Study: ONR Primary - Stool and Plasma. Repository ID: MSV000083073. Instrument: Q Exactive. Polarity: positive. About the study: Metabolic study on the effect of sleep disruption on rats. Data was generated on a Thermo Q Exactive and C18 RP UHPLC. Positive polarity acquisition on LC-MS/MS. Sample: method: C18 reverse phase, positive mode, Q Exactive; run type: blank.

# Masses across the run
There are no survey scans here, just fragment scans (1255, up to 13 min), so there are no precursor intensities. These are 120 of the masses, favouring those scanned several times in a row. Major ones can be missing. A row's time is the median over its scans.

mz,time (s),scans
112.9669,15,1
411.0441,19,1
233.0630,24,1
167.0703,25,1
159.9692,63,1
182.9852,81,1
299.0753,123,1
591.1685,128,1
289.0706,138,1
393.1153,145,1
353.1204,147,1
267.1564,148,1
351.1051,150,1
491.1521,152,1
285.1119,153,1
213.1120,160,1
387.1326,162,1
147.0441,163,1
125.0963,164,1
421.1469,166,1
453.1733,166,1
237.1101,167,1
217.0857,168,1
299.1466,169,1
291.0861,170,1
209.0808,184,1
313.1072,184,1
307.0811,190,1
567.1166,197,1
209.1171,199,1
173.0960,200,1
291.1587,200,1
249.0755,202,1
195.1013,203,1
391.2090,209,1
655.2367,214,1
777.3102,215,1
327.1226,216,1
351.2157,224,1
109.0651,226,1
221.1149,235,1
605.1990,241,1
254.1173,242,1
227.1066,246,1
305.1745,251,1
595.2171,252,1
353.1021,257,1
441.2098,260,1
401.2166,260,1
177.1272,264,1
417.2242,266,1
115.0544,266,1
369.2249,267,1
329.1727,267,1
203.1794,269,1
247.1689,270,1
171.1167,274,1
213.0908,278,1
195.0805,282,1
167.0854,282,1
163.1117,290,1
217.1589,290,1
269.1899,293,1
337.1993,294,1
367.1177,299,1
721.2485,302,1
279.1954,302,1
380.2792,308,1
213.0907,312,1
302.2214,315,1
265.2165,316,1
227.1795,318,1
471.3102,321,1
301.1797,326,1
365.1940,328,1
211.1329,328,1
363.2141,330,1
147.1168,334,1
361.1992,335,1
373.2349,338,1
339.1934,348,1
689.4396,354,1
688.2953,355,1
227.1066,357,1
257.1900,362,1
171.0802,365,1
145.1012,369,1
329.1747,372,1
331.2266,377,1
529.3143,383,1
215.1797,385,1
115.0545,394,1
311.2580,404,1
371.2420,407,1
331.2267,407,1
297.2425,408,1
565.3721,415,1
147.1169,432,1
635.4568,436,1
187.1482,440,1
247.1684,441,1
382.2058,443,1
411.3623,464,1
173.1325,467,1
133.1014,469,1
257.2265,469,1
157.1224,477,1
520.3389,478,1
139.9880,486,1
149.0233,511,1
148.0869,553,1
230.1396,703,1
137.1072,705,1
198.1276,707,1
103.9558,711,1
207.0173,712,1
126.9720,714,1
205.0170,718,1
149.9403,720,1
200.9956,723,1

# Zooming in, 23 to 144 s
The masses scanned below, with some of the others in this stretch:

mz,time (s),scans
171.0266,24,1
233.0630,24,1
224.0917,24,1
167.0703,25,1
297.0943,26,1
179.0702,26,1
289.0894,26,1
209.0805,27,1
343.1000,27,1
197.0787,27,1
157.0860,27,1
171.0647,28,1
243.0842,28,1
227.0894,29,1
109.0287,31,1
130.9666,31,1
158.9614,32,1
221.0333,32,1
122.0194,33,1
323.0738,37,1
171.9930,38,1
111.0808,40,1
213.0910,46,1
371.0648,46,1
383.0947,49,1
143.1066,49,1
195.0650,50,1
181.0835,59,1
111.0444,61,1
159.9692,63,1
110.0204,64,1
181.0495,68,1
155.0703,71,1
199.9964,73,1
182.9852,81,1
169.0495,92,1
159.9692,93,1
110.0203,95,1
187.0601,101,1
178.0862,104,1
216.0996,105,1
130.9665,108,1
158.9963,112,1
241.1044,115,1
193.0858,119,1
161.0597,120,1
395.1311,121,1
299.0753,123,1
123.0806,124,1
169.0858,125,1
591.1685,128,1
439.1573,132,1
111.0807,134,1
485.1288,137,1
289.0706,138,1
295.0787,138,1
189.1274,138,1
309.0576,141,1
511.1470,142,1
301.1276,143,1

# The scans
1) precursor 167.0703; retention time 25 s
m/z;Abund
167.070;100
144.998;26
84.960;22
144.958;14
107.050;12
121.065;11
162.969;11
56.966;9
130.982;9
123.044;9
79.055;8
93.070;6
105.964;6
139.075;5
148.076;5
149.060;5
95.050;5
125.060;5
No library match. Formula: undetermined. Neutral losses: CO to 139.075, CH2O2 to 121.065, C2H4O2 to 107.050, C2H2O3 to 93.070. Small ions: 125.060 C7H9O2+, 123.044 C7H7O2+, 121.065 C8H9O+, 107.050 C7H7O+, 95.050 C6H7O+, 93.070 C7H9+.

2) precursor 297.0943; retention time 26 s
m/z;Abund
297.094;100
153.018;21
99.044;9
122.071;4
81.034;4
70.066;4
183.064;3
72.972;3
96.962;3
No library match. Ranked ion formulas (unconfirmed): C10H13N6O5+ 0.60. Top candidate: [M+H]+ of C10H12N6O5. Assuming C10H13N6O5+: assigned ions: 122.071 C6H8N3+, 99.044 C5H7O2+, 81.034 C5H5O+, 70.066 C4H8N+.

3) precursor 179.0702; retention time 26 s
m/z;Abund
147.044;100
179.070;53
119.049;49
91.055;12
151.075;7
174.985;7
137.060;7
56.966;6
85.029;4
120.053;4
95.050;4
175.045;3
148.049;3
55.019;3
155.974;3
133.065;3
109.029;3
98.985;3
Likely Methyl 4-hydroxycinnamate, COC(=O)C=Cc1ccc(O)cc1 or a close isomer (C10H10O3, [M+H]+). Class: Cinnamic acids and derivatives.
Possible structures for C10H10O3 [M+H]+ (probability): Methyl 4-hydroxycinnamate, COC(=O)C=Cc1ccc(O)cc1, p=0.32; methyl (2E)-3-(3-hydroxyphenyl)acrylate, COC(=O)C=Cc1cccc(O)c1, p=0.04; none of these, p=0.64
Fragment ions: 91.055 C7H7+; 119.049 C8H7O+; 137.060 C8H9O2+; 147.044 C9H7O2+; 151.075 C9H11O2+; 179.070 precursor

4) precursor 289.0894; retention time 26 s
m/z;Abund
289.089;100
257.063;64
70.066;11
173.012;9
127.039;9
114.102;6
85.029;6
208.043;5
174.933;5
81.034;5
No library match. Formula: undetermined. Neutral losses: CH4O to 257.063. Small ions: 127.039 C6H7O3+, 81.034 C5H5O+.

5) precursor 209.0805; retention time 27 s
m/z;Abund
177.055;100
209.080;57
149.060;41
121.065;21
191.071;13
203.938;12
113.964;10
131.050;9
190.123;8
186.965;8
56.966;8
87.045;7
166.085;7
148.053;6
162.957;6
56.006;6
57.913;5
Composition C11H13O4+; not identified further.
Fragment ions: 87.045 C4H7O2+; 121.065 C8H9O+; 131.050 C9H7O+; 149.060 C9H9O2+; 177.055 C10H9O3+; 191.071 C11H11O3+; 209.080 precursor

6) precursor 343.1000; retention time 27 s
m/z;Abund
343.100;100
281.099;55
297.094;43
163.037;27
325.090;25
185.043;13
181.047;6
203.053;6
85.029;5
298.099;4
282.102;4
Ion C13H20NaO9+, likely [M+Na]+ of C13H20O9; structure open.
Fragment ions: 85.029 C4H5O2+; 163.037 C7H8NaO3+; 181.047 C7H10NaO4+; 185.043 C6H10NaO5+; 203.053 C6H12NaO6+; 281.099 C12H18NaO6+; 297.094 C12H18NaO7+; 325.090 C13H18NaO8+; 343.100 precursor

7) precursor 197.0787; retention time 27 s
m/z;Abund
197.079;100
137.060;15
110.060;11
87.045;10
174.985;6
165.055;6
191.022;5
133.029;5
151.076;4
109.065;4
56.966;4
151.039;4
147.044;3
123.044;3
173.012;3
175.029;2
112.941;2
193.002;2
Tentative composition C8H14NaO4+. The call may need more than this one scan.

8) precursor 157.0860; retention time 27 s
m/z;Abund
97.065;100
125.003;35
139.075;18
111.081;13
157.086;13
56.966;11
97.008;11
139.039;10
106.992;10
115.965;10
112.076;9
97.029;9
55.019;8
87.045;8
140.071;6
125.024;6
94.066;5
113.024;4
Ion C8H13O3+, likely [M+H]+ of C8H12O3; structure open. A better scan would help confirm this.
Possible structures for C8H12O3 [M+H]+ (probability): 6-(2-oxopropyl)oxan-2-one, CC(=O)CC1CCCC(=O)O1, p=0.13; 5-butanoyloxolan-2-one, CCCC(=O)C1CCC(=O)O1, p=0.07; 3-(3-oxobutyl)oxolan-2-one, CC(=O)CCC1CCOC1=O, p=0.03; none of these, p=0.77
Fragment ions: 55.019 C3H3O+; 87.045 C4H7O2+; 97.029 C5H5O2+; 97.065 C6H9O+; 111.081 C7H11O+; 113.024 C5H5O3+; 139.075 C8H11O2+; 157.086 precursor

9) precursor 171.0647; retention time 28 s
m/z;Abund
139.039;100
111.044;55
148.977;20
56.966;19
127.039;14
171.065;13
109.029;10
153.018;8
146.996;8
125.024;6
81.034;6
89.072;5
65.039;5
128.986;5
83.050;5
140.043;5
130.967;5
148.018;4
Ion C8H11O4+, likely [M+H]+ of C8H10O4; structure open.
Fragment ions: 65.039 C5H5+; 81.034 C5H5O+; 83.050 C5H7O+; 109.029 C6H5O2+; 111.044 C6H7O2+; 125.024 C6H5O3+; 127.039 C6H7O3+; 139.039 C7H7O3+; 171.065 precursor

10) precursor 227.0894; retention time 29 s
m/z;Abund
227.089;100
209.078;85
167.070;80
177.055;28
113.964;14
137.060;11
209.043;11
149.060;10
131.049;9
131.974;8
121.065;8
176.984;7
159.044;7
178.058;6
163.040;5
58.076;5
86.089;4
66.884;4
Ion C9H16NaO5+, likely [M+Na]+ of C9H16O5; structure open. Another ion of the same compound would help confirm this.
Fragment ions: 121.065 C8H9O+; 131.049 C9H7O+; 137.060 C8H9O2+; 149.060 C9H9O2+; 167.070 C9H11O3+; 209.078 C9H14NaO4+; 227.089 precursor

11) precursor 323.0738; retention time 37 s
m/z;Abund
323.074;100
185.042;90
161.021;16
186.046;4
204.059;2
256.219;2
Ion C13H16NaO8+, likely [M+Na]+ of C13H16O8; structure open.
Possible structures for C13H16O8 [M+Na]+ (probability): 1-(4-Hydroxybenzoyl)glucose, O=C(OC1OC(CO)C(O)C(O)C1O)c1ccc(O)cc1, p=0.04; Benzoic acid + 1O, O-Hex, O=C(O)c1ccccc1OC1OC(CO)C(O)C(O)C1O, p=0.04; glucosyl salicylate, O=C(OC1OC(CO)C(O)C(O)C1O)c1ccccc1O, p=0.03; none of these, p=0.89
Fragment ions: 161.021 C7H6NaO3+; 185.042 C6H10NaO5+; 323.074 precursor

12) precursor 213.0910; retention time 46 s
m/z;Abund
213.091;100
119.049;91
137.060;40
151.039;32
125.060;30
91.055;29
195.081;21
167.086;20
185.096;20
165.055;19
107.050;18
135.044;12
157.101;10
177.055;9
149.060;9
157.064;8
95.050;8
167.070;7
Ion C14H13O2+, likely [M+H]+ of C14H12O2; structure open.
Possible structures for C14H12O2 [M+H]+ (probability): stilbene-4,4'-diol, Oc1ccc(C=Cc2ccc(O)cc2)cc1, p=0.18; 4-(2,3-dihydro-1-benzofuran-2-yl)phenol, Oc1ccc(C2Cc3ccccc3O2)cc1, p=0.03; none of these, p=0.79
Fragment ions: 91.055 C7H7+; 95.050 C6H7O+; 107.050 C7H7O+; 119.049 C8H7O+; 125.060 C7H9O2+; 135.044 C8H7O2+; 137.060 C8H9O2+; 149.060 C9H9O2+; 157.064 C11H9O+; 157.101 C12H13+; 167.086 C13H11+; 185.096 C13H13O+; 195.081 C14H11O+; 213.091 precursor

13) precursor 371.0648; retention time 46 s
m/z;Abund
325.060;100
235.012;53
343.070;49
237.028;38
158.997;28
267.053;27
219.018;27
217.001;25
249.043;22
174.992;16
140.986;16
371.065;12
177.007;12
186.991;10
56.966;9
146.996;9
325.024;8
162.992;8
Likely metal adduct ion.

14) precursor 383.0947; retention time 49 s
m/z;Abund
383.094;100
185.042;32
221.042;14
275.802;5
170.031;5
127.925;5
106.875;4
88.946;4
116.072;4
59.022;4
Composition C15H20NaO10+; not identified further.
Possible structures for C15H20O10 [M+Na]+ (probability): Benzoic acid + 1O, 2MeO, O-Hex, COc1cc(C(=O)OC2OC(CO)C(O)C(O)C2O)cc(OC)c1O, p=0.12; COc1cc(C(=O)O)cc(CO)c1OC1OC(CO)C(O)C(O)C1O, p=0.09; Glucosyringic acid, COc1cc(C(=O)O)cc(OC)c1OC1OC(CO)C(O)C(O)C1O, p=0.08; COc1cc(C(=O)OC2OC(CO)C(O)C(O)C2O)cc(O)c1OC, p=0.05; none of these, p=0.66
Fragment ions: 185.042 C6H10NaO5+; 221.042 C9H10NaO5+; 383.094 precursor

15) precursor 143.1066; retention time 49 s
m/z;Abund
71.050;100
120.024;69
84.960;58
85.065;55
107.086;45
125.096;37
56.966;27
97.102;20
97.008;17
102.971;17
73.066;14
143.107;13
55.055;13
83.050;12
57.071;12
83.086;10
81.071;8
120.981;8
Composition C8H15O2+; not identified further.
Fragment ions: 55.055 C4H7+; 57.071 C4H9+; 71.050 C4H7O+; 73.066 C4H9O+; 81.071 C6H9+; 83.050 C5H7O+; 83.086 C6H11+; 85.065 C5H9O+; 97.102 C7H13+; 107.086 C8H11+; 125.096 C8H13O+; 143.107 precursor

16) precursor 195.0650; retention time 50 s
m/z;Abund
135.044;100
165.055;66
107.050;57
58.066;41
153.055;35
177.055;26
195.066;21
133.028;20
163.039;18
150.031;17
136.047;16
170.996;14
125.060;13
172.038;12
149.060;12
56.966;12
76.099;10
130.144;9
Ion C10H11O4+, likely [M+H]+ of C10H10O4; structure open.
Fragment ions: 107.050 C7H7O+; 125.060 C7H9O2+; 133.028 C8H5O2+; 135.044 C8H7O2+; 149.060 C9H9O2+; 150.031 C8H6O3+•; 153.055 C8H9O3+; 163.039 C9H7O3+; 165.055 C9H9O3+; 177.055 C10H9O3+; 195.066 precursor

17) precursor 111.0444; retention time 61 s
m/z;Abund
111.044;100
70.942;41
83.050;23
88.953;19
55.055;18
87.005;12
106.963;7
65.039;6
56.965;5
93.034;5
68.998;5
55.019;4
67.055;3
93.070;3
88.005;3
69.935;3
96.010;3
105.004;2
Composition C6H7O2+; not identified further.

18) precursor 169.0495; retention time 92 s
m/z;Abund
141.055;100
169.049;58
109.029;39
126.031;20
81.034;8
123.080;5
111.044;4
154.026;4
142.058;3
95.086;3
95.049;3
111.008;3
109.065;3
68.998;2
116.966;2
Composition C8H9O4+; not identified further.
Fragment ions: 81.034 C5H5O+; 109.029 C6H5O2+; 111.044 C6H7O2+; 126.031 C6H6O3+•; 141.055 C7H9O3+; 169.049 precursor

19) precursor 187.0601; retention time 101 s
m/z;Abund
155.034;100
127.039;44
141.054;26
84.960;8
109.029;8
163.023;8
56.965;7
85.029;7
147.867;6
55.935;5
Ion C8H11O5+, likely [M+H]+ of C8H10O5; structure open.
Possible structures for C8H10O5 [M+H]+ (probability): 5,6-dimethoxybenzene-1,2,4-triol, COc1c(O)cc(O)c(O)c1OC, p=0.08; 3,6-dimethoxybenzene-1,2,4-triol, COc1cc(O)c(OC)c(O)c1O (in silico), p=0.07; 2,4-dimethoxybenzene-1,3,5-triol, COc1c(O)cc(O)c(OC)c1O, p=0.04; 4R-Talactone B, COC(=O)CC1=C(O)C(=O)OC1C, p=0.04; none of these, p=0.77
Fragment ions: 85.029 C4H5O2+; 109.029 C6H5O2+; 127.039 C6H7O3+; 141.054 C7H9O3+; 155.034 C7H7O4+

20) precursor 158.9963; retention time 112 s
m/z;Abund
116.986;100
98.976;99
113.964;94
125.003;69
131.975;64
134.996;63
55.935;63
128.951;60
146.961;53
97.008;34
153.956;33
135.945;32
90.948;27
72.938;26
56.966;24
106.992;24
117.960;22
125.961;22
Likely inorganic or metal-containing ion.

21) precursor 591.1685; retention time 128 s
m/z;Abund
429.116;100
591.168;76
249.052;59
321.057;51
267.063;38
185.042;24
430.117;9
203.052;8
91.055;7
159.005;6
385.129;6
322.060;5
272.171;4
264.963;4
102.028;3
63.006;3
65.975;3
Tentatively O=C(OCc1ccccc1)c1c(OC2OC(CO)C(O)C(O)C2O)cccc1OC1OC(CO)C(O)C(O)C1O or a related isomer (C26H32O14, [M+Na]+). Class: Organooxygen compounds.
Possible structures for C26H32O14 [M+Na]+ (probability): O=C(OCc1ccccc1)c1c(OC2OC(CO)C(O)C(O)C2O)cccc1OC1OC(CO)C(O)C(O)C1O, p=0.23; O=C(OCc1ccccc1)c1cccc(OC2OC(CO)C(O)C(O)C2O)c1OC1OC(CO)C(O)C(O)C1O, p=0.11; none of these, p=0.66
Fragment ions: 91.055 C7H7+; 159.005 C7H4NaO3+; 185.042 C6H10NaO5+; 203.052 C6H12NaO6+; 249.052 C14H10NaO3+; 267.063 C14H12NaO4+; 385.129 C21H21O7+; 429.116 C20H22NaO9+; 591.168 precursor

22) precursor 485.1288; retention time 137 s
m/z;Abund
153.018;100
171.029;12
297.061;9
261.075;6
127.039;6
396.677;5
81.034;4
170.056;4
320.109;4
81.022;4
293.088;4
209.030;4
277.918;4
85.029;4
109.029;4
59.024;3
Tentatively COc1cc(O)cc(OC)c1OC1OC(COC(=O)c2cc(O)c(O)c(O)c2)C(O)C(O)C1O or a related isomer (C21H24O13, [M+H]+). Class: Organooxygen compounds.
Fragment ions: 81.034 C5H5O+; 127.039 C6H7O3+; 153.018 C7H5O4+; 171.029 C7H7O5+; 297.061 C13H13O8+

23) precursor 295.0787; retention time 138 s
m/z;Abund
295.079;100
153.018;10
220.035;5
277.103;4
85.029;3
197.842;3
Tentative composition C12H16NaO7+.
Possible structures for C12H16O7 [M+Na]+ (probability): COc1cc(C(=O)OC(CO)CO)cc(OC)c1O, p=0.13; 2-(2-methoxyethoxy)ethyl 3,4,5-trihydroxybenzoate, COCCOCCOC(=O)c1cc(O)c(O)c(O)c1, p=0.05; none of these, p=0.82
Fragment ions: 85.029 C4H5O2+; 153.018 C7H5O4+; 220.035 C9H9NaO5+•; 295.079 precursor

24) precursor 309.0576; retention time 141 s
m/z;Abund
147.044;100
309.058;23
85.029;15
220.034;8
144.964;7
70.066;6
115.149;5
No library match. Ranked ion formulas (unconfirmed): C10H17N2O5S2+ 0.09. Small ions: 85.029 C4H5O2+, 70.066 C4H8N+.

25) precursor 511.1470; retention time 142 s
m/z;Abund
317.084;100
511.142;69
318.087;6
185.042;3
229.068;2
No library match. Ranked ion formulas (unconfirmed): C25H27N4O4S2+ 0.10; C19H28N4NaO9S+ 0.09.

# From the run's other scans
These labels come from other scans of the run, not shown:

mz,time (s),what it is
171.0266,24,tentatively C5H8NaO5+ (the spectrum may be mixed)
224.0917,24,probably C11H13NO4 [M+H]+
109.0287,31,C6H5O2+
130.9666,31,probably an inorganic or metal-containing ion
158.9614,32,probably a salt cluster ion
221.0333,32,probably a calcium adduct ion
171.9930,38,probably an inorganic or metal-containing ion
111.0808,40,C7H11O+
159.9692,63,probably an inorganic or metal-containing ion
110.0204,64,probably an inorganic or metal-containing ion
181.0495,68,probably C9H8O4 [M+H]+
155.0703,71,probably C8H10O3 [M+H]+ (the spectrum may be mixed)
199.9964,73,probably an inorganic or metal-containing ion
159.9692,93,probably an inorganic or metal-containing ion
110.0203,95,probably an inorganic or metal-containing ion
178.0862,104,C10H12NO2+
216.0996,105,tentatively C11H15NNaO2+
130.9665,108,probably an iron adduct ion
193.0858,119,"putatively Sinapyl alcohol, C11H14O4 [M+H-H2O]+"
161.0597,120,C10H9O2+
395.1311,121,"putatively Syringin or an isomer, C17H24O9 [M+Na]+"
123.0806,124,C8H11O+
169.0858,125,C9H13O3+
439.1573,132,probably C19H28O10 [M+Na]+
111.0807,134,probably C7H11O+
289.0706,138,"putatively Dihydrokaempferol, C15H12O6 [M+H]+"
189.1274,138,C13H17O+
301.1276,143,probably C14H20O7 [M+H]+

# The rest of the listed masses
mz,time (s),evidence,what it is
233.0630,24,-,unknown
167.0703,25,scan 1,unknown
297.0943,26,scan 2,unknown
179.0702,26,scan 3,"likely Methyl 4-hydroxycinnamate or an isomer, C10H10O3 [M+H]+"
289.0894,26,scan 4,unknown
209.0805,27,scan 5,C11H13O4+
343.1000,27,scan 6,probably C13H20O9 [M+Na]+
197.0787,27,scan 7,tentatively C8H14NaO4+
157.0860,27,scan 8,probably C8H12O3 [M+H]+
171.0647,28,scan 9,probably C8H10O4 [M+H]+
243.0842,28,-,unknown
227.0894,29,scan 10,probably C9H16O5 [M+Na]+
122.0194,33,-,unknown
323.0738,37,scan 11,probably C13H16O8 [M+Na]+
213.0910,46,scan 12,probably C14H12O2 [M+H]+
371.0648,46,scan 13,probably a metal adduct ion
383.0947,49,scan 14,C15H20NaO10+
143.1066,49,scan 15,C8H15O2+
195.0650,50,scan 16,probably C10H10O4 [M+H]+
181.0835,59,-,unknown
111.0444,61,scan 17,probably C6H7O2+
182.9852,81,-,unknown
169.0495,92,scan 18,C8H9O4+
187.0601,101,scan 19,probably C8H10O5 [M+H]+
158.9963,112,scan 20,probably an inorganic or metal-containing ion
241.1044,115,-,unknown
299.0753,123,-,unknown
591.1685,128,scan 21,"tentatively O=C(OCc1ccccc1)c1c(OC2OC(CO)C(O)C(O)C2O)cccc1OC1OC(CO)C(O)C(O)C1O or an isomer, C26H32O14 [M+Na]+"
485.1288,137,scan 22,"tentatively COc1cc(O)cc(OC)c1OC1OC(COC(=O)c2cc(O)c(O)c(O)c2)C(O)C(O)C1O or an isomer, C21H24O13 [M+H]+"
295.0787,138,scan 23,tentatively C12H16NaO7+
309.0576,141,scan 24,unknown
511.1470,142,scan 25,unknown